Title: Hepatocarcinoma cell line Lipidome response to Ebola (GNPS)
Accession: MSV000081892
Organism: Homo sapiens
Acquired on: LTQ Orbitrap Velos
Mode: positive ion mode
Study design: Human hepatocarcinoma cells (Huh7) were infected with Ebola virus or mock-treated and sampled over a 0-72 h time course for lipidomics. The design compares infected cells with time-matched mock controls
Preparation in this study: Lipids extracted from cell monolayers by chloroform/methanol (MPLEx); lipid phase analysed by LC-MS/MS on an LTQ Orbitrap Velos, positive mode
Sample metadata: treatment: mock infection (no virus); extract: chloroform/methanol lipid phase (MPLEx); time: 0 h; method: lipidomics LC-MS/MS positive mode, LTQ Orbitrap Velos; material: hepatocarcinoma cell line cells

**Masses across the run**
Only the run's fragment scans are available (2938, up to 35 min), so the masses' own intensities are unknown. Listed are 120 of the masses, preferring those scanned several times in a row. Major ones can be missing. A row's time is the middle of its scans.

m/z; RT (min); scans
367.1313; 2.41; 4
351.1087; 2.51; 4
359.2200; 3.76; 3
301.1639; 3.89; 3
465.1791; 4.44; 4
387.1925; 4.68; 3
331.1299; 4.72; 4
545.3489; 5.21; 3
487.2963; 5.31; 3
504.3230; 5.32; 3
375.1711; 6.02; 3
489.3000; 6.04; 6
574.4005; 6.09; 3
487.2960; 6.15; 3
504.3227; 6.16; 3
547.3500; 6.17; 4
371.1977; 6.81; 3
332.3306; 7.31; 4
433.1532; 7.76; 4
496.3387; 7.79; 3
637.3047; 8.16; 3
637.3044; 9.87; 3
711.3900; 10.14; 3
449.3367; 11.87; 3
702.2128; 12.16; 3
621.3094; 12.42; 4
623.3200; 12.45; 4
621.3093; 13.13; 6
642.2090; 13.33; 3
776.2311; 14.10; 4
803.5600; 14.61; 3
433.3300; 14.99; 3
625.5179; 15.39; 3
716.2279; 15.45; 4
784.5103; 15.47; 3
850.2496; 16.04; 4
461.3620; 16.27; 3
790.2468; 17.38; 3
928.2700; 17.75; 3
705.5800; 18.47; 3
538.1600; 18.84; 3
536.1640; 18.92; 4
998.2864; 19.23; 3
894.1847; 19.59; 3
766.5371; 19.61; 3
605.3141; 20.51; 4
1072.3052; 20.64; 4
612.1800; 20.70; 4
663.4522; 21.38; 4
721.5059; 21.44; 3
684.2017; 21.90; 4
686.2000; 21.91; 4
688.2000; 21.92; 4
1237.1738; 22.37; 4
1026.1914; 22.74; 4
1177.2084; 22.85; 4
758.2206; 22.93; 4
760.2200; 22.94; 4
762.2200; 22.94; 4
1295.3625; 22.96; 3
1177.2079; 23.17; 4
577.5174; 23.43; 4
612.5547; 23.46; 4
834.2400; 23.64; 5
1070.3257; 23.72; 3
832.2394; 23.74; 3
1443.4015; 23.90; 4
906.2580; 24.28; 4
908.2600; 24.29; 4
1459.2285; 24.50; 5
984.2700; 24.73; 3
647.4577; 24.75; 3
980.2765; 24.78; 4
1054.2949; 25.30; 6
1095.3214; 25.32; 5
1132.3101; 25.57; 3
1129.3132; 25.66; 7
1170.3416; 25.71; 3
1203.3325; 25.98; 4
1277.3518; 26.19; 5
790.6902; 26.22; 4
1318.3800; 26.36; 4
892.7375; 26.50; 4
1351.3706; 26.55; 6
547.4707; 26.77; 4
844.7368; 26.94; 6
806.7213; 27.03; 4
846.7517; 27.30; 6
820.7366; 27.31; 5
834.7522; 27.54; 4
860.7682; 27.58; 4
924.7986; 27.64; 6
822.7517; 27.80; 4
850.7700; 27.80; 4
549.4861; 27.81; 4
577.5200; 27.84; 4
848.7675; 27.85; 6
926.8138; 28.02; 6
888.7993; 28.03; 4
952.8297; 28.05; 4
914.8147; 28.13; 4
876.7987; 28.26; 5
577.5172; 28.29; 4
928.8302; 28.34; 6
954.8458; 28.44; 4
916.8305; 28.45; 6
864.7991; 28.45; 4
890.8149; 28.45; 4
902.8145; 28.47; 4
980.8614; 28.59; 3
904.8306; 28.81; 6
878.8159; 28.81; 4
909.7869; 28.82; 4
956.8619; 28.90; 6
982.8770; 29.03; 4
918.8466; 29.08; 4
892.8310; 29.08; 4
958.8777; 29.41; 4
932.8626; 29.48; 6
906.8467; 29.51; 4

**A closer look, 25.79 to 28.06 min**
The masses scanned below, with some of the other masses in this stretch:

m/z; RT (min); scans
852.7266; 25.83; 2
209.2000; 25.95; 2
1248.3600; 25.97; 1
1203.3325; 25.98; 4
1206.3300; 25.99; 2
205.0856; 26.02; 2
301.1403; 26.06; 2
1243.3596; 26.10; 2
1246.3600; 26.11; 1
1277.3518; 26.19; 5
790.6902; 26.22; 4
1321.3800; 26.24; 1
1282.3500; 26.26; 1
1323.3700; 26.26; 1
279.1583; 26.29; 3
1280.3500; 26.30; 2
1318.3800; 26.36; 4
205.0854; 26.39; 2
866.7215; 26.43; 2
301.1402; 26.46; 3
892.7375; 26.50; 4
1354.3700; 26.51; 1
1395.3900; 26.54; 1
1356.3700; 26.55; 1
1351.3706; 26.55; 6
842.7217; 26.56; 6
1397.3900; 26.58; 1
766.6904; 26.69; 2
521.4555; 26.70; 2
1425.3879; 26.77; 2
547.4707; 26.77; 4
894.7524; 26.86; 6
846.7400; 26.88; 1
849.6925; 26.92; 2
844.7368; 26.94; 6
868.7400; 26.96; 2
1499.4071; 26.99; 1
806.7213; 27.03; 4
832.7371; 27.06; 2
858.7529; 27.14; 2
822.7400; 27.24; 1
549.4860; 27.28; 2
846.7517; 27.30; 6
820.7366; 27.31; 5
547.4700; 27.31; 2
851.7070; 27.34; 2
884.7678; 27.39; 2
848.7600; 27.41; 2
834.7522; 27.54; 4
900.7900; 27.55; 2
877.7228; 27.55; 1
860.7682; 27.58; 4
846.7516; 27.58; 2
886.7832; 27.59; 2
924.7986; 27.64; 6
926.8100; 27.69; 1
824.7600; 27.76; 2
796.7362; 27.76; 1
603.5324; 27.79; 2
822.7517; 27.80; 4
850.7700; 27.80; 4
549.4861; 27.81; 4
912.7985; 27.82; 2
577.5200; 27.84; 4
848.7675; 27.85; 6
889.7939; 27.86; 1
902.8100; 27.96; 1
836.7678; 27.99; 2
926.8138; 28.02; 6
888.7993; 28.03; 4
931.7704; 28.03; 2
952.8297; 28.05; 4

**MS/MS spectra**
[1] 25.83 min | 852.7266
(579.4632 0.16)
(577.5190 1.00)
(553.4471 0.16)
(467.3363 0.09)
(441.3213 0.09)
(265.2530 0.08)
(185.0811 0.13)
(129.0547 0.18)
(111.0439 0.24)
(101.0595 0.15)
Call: Tentative composition C51H98NO8+.

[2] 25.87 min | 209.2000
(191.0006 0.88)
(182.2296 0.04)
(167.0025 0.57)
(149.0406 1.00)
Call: Likely siloxane background ion. A better scan would help confirm this. Estimated probability 0.93.

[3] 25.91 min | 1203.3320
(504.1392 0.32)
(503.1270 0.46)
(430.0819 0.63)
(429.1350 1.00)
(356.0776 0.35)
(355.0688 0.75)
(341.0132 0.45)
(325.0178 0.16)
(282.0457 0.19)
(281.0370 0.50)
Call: Likely siloxane background ion. A better scan would help confirm this. Estimated probability 0.93.

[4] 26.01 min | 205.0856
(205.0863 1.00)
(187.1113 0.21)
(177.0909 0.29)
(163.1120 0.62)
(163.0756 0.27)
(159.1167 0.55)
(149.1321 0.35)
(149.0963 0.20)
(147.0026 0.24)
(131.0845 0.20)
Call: Tentative composition C12H13O3+. A better scan would help confirm this.

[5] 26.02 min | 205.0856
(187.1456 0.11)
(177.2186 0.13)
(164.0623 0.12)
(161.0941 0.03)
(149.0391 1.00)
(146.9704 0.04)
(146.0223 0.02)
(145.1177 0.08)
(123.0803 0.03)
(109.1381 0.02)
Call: Tentative composition C12H13O3+.

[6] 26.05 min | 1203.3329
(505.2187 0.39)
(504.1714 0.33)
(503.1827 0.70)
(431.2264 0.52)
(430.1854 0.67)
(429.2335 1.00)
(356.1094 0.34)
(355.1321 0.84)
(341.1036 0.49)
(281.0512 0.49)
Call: Likely siloxane background ion. A better scan would help confirm this. Estimated probability 0.93.

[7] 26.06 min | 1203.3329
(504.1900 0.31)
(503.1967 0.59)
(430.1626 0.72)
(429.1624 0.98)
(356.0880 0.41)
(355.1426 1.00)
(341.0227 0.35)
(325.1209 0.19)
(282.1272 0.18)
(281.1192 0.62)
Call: Likely siloxane background ion. A better scan would help confirm this. Estimated probability 0.93.

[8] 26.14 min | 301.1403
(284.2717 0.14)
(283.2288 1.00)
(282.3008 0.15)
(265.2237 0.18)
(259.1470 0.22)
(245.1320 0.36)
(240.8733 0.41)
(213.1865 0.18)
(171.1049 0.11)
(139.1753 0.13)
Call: The ion is C16H22NaO4+. Another ion of the same compound would help confirm this. Much of the strong signal is not assigned to this ion.

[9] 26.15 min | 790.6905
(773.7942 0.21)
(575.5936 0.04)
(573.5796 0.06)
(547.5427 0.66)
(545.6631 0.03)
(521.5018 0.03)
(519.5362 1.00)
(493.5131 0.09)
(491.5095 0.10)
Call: The ion is C49H92NO6+. Estimated probability 0.98. Class: Glycerolipids. A better scan would help confirm this.

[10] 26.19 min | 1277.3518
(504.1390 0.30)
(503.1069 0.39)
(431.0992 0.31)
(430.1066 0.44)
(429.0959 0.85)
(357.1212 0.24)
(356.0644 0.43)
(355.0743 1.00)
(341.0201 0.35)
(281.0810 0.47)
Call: Likely siloxane background ion. A better scan would help confirm this. Estimated probability 0.93.

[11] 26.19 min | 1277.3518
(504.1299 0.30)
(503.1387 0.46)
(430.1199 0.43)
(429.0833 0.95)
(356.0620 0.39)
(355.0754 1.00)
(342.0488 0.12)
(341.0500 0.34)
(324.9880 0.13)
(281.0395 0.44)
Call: Likely siloxane background ion. A better scan would help confirm this. Estimated probability 0.93.

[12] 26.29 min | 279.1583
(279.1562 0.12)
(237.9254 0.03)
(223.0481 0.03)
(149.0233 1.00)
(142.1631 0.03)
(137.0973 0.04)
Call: C16H23O4+; most likely C16H22O4 as [M+H]+. No structure assigned. Estimated probability 0.85. Class: Benzene and substituted derivatives.

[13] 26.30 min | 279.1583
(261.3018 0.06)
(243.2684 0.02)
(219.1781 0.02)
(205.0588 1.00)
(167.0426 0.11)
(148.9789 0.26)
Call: The ion is C16H23O4+. A better scan would help confirm this. Much of the strong signal is not assigned to this ion.

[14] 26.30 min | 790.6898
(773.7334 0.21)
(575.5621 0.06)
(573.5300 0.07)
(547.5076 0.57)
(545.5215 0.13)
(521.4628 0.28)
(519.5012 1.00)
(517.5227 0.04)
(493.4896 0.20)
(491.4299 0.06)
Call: Assigned product ions: 547.5076 C36H67O3+, 491.4299 C28H59O6+. Tentative composition C49H92NO6+. Estimated probability 0.75.

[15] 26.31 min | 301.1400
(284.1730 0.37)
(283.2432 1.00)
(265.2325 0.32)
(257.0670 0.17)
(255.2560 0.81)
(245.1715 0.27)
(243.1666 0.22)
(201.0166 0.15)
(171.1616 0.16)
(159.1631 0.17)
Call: Tentative composition C16H22NaO4+. A better scan would help confirm this. Much of the strong signal is not assigned to this ion.

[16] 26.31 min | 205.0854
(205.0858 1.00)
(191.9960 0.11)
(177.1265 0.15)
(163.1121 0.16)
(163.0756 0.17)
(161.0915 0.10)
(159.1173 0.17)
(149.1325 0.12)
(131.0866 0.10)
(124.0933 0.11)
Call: Tentative composition C12H13O3+. A better scan would help confirm this.

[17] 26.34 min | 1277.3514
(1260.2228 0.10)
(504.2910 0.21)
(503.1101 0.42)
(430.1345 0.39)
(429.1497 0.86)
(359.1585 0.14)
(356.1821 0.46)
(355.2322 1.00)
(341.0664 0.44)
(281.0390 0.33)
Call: Likely siloxane background ion. A better scan would help confirm this. Estimated probability 0.93.

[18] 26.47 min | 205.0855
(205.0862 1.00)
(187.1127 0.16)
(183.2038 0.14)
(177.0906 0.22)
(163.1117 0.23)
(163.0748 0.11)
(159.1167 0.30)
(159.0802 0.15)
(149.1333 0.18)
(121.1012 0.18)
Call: Tentative composition C12H13O3+. This spectrum alone may not be enough to confirm it.

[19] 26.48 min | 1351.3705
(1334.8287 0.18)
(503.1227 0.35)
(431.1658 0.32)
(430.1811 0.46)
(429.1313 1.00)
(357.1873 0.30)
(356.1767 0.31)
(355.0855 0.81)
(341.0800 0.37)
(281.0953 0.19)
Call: Likely siloxane background ion. A better scan would help confirm this. Estimated probability 0.93.

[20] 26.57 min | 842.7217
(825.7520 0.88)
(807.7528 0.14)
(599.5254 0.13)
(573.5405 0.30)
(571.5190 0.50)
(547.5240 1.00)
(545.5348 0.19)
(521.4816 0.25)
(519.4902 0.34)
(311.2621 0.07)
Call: Fragments: 599.5254 C36H71O6+, 547.5240 C40H67+. Tentative composition C53H96NO6+. Estimated probability 0.80. Class: Glycerolipids.

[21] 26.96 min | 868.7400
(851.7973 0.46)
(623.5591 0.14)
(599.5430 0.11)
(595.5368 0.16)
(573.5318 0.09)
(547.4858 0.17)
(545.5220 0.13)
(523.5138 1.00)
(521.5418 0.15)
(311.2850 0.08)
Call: The ion is C55H98NO6+. A better scan would help confirm this.

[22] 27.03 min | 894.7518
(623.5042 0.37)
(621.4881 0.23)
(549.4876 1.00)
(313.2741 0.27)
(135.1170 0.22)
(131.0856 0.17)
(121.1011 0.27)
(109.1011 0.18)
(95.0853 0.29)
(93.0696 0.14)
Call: Assigned product ions: 623.5042 C41H67O4+, 549.4876 C35H65O4+. Lipid: TG 54:7 (C57H96O6, [M+NH4]+). Only the total of carbons and double bonds is known.

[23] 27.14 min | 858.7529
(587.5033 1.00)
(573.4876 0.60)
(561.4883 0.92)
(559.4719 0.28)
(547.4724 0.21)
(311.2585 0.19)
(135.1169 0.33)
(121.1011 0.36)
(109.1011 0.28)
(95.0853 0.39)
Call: Assigned product ions: 587.5033 C38H67O4+, 573.4876 C37H65O4+, 561.4883 C36H65O4+, 95.0853 C7H11+. Lipid: TG 51:4 (C54H96O6, [M+NH4]+). Sum composition; the individual chains are not resolved.

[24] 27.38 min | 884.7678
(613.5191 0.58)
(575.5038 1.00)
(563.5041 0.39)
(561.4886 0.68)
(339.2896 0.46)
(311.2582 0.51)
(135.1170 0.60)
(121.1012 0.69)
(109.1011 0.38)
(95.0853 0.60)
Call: Fragments: 575.5038 C37H67O4+, 561.4886 C36H65O4+, 121.1012 C9H13+. triacylglycerol; TG 53:5; C56H98O6; [M+NH4]+.

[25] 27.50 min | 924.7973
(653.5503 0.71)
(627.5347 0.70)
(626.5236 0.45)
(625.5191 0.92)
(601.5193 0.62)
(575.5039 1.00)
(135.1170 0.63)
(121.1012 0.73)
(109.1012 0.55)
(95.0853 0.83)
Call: Fragments: 625.5191 C41H69O4+, 575.5039 C37H67O4+, 95.0853 C7H11+. Lipid: TG 56:6 (C59H102O6, [M+NH4]+). Sum composition; the individual chains are not resolved.

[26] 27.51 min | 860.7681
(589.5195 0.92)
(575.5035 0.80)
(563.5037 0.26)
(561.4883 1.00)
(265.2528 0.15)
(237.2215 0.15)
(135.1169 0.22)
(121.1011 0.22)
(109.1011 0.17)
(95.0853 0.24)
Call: Fragments: 589.5195 C38H69O4+, 575.5035 C37H67O4+, 563.5037 C36H67O4+, 561.4883 C36H65O4+, 135.1169 C10H15+, 95.0853 C7H11+. [M+NH4]+ of TG 51:3, C54H98O6 (rule-based lipid annotation).

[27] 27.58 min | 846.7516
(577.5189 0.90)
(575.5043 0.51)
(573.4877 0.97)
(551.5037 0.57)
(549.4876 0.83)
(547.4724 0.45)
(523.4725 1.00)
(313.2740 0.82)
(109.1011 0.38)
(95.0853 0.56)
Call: Fragments: 577.5189 C37H69O4+, 573.4877 C37H65O4+, 523.4725 C33H63O4+. Lipid: TG 50:3 (C53H96O6, [M+NH4]+). Sum composition; the individual chains are not resolved.

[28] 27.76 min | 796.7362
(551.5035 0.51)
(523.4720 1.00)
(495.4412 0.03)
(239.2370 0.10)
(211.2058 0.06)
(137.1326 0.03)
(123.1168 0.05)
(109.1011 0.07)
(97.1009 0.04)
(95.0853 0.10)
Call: Assigned ions: 551.5035 C35H67O4+, 523.4720 C33H63O4+, 239.2370 C16H31O+. Lipid: TG 46:0 (C49H94O6, [M+NH4]+). Sum composition; the individual chains are not resolved.

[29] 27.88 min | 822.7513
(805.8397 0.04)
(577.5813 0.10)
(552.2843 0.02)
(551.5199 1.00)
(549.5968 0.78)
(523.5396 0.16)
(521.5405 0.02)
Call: Tentative composition C51H100NO6+. A better scan would help confirm this.

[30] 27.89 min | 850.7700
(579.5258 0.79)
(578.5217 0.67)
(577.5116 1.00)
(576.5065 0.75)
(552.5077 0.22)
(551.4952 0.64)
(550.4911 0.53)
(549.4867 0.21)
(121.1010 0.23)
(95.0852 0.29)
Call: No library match. Formula: undetermined. By mass alone: 121.1010 C9H13+, 95.0852 C7H11+.

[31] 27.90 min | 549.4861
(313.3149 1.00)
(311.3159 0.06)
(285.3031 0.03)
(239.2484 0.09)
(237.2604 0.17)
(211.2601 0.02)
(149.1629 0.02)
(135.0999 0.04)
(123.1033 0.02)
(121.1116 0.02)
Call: Tentative composition C35H65O4+. A better scan would help confirm this. Much of the strong signal is not assigned to this ion.

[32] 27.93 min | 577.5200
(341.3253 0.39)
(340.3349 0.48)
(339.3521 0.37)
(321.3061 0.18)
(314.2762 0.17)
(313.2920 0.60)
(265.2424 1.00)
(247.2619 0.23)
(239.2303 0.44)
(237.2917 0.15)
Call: The ion is C37H69O4+. A better scan would help confirm this.

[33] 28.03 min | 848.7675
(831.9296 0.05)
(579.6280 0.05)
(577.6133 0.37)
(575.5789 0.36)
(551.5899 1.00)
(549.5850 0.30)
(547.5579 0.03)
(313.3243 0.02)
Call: The ion is C53H102NO6+. A better scan would help confirm this.

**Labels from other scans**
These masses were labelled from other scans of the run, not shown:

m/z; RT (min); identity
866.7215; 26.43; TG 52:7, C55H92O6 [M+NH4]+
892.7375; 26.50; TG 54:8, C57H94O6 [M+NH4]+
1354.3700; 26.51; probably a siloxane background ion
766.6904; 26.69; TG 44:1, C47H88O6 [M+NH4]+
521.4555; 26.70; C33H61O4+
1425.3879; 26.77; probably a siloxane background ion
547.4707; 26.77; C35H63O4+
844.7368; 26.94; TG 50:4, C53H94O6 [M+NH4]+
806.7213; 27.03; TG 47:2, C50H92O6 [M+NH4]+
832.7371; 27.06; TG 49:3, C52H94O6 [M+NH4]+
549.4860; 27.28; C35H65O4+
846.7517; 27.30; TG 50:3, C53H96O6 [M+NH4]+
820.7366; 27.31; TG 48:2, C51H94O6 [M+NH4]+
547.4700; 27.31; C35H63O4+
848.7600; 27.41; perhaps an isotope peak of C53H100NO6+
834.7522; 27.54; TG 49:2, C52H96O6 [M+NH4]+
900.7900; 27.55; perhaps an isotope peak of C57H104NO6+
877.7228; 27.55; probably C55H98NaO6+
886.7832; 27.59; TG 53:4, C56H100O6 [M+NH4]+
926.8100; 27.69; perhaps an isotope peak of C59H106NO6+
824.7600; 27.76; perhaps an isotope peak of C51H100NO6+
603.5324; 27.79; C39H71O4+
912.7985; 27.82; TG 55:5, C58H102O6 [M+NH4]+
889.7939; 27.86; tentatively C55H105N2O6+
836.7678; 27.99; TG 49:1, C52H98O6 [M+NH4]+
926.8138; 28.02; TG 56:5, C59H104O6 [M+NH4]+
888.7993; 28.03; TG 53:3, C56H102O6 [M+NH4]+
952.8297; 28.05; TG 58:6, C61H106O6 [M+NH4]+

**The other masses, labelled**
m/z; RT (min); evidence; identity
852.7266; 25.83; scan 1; tentatively C51H98NO8+
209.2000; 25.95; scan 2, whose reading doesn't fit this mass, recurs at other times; unlabelled (perhaps background, or a peak's tail)
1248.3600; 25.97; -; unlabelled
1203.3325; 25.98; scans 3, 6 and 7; probably a siloxane background ion
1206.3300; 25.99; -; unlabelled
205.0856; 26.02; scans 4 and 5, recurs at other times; tentatively C12H13O3+ (perhaps background, or a peak's tail)
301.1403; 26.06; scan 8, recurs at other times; probably C16H22NaO4+ (the spectrum may be mixed) (perhaps background, or a peak's tail)
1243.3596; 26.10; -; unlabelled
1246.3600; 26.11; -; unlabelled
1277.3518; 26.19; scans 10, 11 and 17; probably a siloxane background ion
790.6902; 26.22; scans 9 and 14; probably C49H92NO6+
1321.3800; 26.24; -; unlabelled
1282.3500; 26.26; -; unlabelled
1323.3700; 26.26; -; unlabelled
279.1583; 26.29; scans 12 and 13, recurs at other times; probably C16H22O4 [M+H]+ (perhaps background, or a peak's tail)
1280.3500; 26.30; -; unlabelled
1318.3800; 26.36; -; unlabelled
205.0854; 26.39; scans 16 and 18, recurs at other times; tentatively C12H13O3+ (perhaps background, or a peak's tail)
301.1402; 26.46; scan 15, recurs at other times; tentatively C16H22NaO4+ (the spectrum may be mixed) (perhaps background, or a peak's tail)
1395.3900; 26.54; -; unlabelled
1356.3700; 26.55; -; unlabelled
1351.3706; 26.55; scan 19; probably a siloxane background ion
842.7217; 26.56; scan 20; tentatively C53H96NO6+
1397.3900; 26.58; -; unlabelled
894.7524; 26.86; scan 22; TG 54:7, C57H96O6 [M+NH4]+
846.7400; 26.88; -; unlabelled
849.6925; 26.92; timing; probably [M+Na]+ of the molecule that gives 844.7368 (TG 50:4)
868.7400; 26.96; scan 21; probably C55H98NO6+
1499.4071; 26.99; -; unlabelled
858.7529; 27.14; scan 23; TG 51:4, C54H96O6 [M+NH4]+
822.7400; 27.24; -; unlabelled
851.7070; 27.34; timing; probably [M+Na]+ of the molecule that gives 846.7517 (TG 50:3)
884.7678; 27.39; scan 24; TG 53:5, C56H98O6 [M+NH4]+
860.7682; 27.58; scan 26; TG 51:3, C54H98O6 [M+NH4]+
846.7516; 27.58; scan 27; TG 50:3, C53H96O6 [M+NH4]+
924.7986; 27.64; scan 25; TG 56:6, C59H102O6 [M+NH4]+
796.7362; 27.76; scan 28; TG 46:0, C49H94O6 [M+NH4]+
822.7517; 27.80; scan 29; tentatively C51H100NO6+
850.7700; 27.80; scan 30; unlabelled
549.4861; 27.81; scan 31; tentatively C35H65O4+ (the spectrum may be mixed)
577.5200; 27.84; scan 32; probably C37H69O4+
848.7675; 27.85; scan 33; probably C53H102NO6+
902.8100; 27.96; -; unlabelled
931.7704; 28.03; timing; probably [M+Na]+ of the molecule that gives 926.8138 (TG 56:5)

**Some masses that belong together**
- At 26.94 min, 2 masses probably come from one molecule, TG 50:4 (C53H94O6): 844.7368 [M+NH4]+ and 849.6925 [M+Na]+.
- At 27.30 min, 2 masses probably come from one molecule, TG 50:3 (C53H96O6): 846.7517 [M+NH4]+ and 851.7070 [M+Na]+.
- At 28.02 min, 2 masses probably come from one molecule, TG 56:5 (C59H104O6): 926.8138 [M+NH4]+ and 931.7704 [M+Na]+.